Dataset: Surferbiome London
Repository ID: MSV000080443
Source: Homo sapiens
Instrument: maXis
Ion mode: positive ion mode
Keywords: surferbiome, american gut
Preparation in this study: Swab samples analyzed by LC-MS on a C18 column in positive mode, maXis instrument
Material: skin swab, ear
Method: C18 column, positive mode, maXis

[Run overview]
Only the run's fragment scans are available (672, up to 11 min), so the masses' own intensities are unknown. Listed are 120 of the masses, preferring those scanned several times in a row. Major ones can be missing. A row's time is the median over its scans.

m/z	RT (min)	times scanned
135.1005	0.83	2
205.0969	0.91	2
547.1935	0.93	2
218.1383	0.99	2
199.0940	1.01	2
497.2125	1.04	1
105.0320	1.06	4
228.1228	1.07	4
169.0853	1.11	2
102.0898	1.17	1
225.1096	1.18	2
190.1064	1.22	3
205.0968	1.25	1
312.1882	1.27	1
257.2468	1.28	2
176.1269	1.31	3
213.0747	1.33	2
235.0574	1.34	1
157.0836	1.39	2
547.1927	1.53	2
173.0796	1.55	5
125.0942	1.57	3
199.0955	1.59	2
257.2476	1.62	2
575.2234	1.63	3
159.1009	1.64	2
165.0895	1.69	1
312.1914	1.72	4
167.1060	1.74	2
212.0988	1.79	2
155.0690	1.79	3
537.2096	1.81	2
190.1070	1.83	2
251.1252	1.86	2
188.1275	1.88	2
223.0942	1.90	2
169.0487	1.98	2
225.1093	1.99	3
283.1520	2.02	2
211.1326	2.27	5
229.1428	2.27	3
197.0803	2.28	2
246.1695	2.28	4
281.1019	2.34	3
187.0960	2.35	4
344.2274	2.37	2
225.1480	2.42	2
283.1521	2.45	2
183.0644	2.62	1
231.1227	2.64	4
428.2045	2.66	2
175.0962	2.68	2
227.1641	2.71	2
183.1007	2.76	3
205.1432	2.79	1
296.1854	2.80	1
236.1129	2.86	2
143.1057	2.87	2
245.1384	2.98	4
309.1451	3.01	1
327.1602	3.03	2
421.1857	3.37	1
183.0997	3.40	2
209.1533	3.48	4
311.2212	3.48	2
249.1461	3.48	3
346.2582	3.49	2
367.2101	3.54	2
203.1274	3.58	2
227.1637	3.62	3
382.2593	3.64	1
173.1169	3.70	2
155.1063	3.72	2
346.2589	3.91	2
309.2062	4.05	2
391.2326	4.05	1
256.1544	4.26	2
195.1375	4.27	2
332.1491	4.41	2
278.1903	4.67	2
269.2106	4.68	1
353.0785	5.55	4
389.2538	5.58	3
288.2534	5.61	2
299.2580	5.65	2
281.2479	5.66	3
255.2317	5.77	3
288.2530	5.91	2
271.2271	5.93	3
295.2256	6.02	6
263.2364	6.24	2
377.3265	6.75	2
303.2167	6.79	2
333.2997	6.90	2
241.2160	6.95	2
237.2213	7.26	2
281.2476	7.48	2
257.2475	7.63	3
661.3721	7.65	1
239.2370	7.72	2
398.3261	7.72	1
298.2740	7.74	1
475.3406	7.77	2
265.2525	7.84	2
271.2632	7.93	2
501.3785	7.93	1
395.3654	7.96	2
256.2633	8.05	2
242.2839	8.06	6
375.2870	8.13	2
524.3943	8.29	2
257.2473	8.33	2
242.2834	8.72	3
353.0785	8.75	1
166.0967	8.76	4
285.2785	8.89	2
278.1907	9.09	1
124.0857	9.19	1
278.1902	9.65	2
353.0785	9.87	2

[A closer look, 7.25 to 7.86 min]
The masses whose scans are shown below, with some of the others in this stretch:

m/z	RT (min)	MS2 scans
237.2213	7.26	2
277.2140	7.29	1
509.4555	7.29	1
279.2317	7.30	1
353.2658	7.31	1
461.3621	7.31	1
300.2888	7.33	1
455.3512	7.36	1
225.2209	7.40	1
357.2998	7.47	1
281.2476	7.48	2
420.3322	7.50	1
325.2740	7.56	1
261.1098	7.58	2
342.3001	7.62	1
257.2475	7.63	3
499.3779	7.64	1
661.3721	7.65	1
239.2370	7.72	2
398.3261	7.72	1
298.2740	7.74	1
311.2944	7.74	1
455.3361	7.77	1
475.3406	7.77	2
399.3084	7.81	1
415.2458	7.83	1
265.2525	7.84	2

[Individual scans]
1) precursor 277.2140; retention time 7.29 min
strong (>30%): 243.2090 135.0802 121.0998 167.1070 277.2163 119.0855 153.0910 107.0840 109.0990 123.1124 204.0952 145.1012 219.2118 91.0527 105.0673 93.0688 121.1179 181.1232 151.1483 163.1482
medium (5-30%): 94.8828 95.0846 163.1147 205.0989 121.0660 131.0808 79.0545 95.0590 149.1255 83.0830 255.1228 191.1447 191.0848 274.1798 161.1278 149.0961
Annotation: Low-mass fragments fit 151.1483 C11H19+, 135.0802 C9H11O+, 95.0846 C7H11+, 93.0688 C7H9+.

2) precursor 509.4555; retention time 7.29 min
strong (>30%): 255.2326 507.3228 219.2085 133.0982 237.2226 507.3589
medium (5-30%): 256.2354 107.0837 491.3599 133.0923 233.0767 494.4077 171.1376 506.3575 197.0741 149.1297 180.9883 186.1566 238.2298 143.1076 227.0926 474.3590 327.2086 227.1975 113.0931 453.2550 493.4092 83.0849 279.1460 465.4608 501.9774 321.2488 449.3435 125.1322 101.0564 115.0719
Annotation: Possibly a dimer of the ion at 255.2326. Low-mass fragments fit 171.1376 C10H19O2+, 125.1322 C9H17+, 83.0849 C6H11+.

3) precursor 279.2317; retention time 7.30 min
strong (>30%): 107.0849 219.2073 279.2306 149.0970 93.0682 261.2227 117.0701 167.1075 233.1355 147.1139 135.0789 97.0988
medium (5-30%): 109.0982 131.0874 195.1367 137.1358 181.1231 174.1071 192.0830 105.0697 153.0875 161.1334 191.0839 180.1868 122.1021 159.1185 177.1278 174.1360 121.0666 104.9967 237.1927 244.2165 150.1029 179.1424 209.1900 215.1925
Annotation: Fragments: 135.0789 C9H11O+, 117.0701 C9H9+, 107.0849 C8H11+. Composition C18H31O2+; not identified further.

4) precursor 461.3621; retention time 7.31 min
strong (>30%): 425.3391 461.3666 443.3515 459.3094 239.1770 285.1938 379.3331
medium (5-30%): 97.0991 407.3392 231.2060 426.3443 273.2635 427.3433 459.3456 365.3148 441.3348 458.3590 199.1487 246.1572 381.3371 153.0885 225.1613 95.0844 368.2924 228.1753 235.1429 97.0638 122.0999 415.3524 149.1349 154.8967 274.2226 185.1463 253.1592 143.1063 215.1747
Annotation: Neutral losses: 2 H2O to 425.3391. Low-mass fragments fit 143.1063 C8H15O2+, 95.0844 C7H11+.

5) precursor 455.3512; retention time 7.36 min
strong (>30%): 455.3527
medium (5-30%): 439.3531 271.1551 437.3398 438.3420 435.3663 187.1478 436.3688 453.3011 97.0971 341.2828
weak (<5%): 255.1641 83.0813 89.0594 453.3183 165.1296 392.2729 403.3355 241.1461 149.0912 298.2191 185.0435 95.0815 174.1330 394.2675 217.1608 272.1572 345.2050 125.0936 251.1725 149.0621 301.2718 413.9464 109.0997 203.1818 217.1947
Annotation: Neutral losses: H2O to 437.3398. Fragments: 437.3398 C30H45O2+, 341.2828 C24H37O+, 301.2718 C18H37O3+, 187.1478 C14H19+. Tentative composition C30H47O3+.

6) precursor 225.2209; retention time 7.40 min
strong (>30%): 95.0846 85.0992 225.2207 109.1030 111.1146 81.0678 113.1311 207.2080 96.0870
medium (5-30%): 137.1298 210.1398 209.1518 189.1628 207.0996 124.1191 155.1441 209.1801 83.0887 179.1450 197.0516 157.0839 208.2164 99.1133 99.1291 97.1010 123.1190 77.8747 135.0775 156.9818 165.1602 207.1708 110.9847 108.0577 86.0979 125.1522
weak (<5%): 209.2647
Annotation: Fragments: 113.1311 C8H17+, 95.0846 C7H11+. Tentative composition C15H29O+. Some main peaks are unassigned, so the spectrum may be mixed.

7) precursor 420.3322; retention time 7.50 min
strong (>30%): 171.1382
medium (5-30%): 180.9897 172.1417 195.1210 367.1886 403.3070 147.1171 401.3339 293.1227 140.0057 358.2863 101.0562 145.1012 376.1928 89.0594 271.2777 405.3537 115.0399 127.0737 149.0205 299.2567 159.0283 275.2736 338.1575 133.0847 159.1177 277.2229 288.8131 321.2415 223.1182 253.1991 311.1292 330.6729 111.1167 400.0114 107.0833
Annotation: Assigned ions: 299.2567 C18H35O3+, 195.1210 C8H19O5+, 171.1382 C10H19O2+, 159.0283 C6H7O5+, 147.1171 C11H15+, 145.1012 C11H13+. Tentative composition C22H46NO6+.
Chance of each structure for C22H42O6 [M+NH4]+:
Triethylene glycol bis(2-ethylhexanoate), CCCCC(CC)C(=O)OCCOCCOCCOC(=O)C(CC)CCCC (0.10)
Span 40, CCCCCCCCCCCCCCCC(=O)OCC(O)C1OCC(O)C1O (0.06)
other (0.84)

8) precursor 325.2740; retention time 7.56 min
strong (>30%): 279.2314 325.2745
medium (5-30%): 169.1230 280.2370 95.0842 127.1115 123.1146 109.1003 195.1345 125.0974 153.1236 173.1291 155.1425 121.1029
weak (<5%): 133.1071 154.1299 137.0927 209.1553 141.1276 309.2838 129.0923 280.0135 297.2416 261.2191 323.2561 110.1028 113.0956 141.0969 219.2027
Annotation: Neutral losses: C2H6O to 279.2314. Fragments: 279.2314 C18H31O2+, 127.1115 C8H15O+, 109.1003 C8H13+, 95.0842 C7H11+. A weak lead: FA 18:2;O ethyl ester, C20H36O3, [M+H]+.

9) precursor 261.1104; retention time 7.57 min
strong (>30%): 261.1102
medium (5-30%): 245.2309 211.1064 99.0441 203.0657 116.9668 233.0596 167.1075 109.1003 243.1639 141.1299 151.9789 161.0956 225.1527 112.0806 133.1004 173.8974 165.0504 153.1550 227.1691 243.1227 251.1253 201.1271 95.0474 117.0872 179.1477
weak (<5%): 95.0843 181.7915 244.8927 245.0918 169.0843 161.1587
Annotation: Low-mass fragments fit 133.1004 C10H13+, 109.1003 C8H13+, 99.0441 C5H7O2+, 95.0843 C7H11+.

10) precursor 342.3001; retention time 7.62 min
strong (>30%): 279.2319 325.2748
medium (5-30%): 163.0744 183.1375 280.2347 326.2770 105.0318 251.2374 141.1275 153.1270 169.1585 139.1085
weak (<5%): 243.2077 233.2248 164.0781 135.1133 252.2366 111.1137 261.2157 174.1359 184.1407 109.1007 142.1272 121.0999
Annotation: Elutes with scan 8, and the two masses fit one molecule, C20H36O3, as [M+H]+ there and [M+NH4]+ here. The ion is then C20H40NO3+.

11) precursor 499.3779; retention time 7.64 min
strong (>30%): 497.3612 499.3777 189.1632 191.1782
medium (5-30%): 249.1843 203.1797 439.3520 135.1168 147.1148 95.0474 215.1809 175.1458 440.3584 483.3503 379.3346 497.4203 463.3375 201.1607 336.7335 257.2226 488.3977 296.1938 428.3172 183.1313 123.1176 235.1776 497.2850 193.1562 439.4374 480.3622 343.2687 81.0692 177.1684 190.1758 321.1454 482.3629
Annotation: Peaks explained: 249.1843 C16H25O2+, 191.1782 C14H23+, 189.1632 C14H21+. Composition C32H51O4+; not identified further.

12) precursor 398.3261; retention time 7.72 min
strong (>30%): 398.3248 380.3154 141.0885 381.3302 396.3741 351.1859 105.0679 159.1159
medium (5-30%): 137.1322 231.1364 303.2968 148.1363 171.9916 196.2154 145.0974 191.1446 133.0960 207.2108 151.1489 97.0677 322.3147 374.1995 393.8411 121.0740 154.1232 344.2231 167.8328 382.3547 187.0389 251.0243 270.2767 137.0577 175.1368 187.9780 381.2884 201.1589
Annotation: Assigned ions: 380.3154 C23H42NO3+, 270.2767 C17H36NO+, 207.2108 C15H27+, 159.1159 C12H15+, 137.1322 C10H17+. Tentative composition C23H44NO4+. Some main peaks are unassigned, so the spectrum may be mixed.

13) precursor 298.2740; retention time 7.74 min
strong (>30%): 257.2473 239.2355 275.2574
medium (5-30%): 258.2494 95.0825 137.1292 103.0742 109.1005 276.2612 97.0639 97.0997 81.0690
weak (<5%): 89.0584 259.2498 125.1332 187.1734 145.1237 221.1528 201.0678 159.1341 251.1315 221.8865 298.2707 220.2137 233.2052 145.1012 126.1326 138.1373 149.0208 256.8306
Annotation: Assigned product ions: 257.2473 C16H33O2+, 239.2355 C16H31O+, 109.1005 C8H13+, 103.0742 C5H11O2+. Composition C18H36NO2+; not identified further.

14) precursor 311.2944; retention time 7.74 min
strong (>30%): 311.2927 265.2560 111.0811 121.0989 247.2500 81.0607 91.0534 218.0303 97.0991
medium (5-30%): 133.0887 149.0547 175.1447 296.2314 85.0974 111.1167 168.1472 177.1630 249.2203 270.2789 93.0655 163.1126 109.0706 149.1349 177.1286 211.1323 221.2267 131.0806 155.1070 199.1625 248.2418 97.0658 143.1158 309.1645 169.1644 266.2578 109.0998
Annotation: Fragment formulas: 111.1167 C8H15+, 91.0534 C7H7+. Tentative composition C20H39O2+. Some main peaks are unassigned, so the spectrum may be mixed.

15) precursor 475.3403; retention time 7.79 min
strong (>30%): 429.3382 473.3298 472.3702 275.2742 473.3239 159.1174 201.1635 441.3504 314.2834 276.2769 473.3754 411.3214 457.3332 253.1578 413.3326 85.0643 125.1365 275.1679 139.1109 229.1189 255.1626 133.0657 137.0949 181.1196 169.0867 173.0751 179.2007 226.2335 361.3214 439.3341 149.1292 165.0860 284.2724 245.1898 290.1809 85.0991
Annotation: Neutral losses: CH2O2 + H2O to 411.3214. Tentative composition C29H47O5+. This scan alone may not settle the call. Some main peaks are unassigned, so the spectrum may be mixed.

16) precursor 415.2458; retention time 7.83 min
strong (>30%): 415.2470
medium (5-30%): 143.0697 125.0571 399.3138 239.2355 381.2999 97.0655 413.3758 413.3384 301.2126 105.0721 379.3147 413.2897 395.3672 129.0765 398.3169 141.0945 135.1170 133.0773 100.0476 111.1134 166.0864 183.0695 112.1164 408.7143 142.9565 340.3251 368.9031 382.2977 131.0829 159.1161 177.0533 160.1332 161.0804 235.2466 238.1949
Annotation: Low-mass fragments fit 166.0864 C9H12NO2+, 160.1332 C8H18NO2+, 159.1161 C12H15+, 135.1170 C10H15+.

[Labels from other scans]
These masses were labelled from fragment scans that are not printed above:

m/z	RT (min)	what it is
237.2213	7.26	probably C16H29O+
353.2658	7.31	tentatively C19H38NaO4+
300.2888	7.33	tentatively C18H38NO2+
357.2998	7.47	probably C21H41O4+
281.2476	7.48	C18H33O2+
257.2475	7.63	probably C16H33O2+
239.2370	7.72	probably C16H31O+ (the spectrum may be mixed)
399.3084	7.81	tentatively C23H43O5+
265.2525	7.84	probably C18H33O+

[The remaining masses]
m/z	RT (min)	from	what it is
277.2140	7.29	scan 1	unknown
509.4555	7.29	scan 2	unknown
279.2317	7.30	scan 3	probably C18H31O2+
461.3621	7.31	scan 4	unknown
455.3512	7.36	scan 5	tentatively C30H47O3+
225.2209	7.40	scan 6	tentatively C15H29O+ (the spectrum may be mixed)
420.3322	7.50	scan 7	tentatively C22H46NO6+
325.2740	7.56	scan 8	tentatively FA 18:2;O ethyl ester, C20H36O3 [M+H]+
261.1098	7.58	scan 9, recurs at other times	unknown (perhaps background, or a peak's tail)
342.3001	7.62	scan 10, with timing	probably [M+NH4]+ of the molecule that gives 325.2740 (tentatively FA 18:2;O ethyl ester)
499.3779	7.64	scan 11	probably C32H51O4+
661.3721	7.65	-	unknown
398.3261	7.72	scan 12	tentatively C23H44NO4+ (the spectrum may be mixed)
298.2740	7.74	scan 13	C18H36NO2+
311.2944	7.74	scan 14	tentatively C20H39O2+ (the spectrum may be mixed)
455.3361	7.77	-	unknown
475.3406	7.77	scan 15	tentatively C29H47O5+ (the spectrum may be mixed)
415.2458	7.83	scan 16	unknown

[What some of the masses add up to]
- At 7.56 min, 2 masses probably come from one molecule, tentatively FA 18:2;O ethyl ester (C20H36O3): 325.2740 [M+H]+ and 342.3001 [M+NH4]+.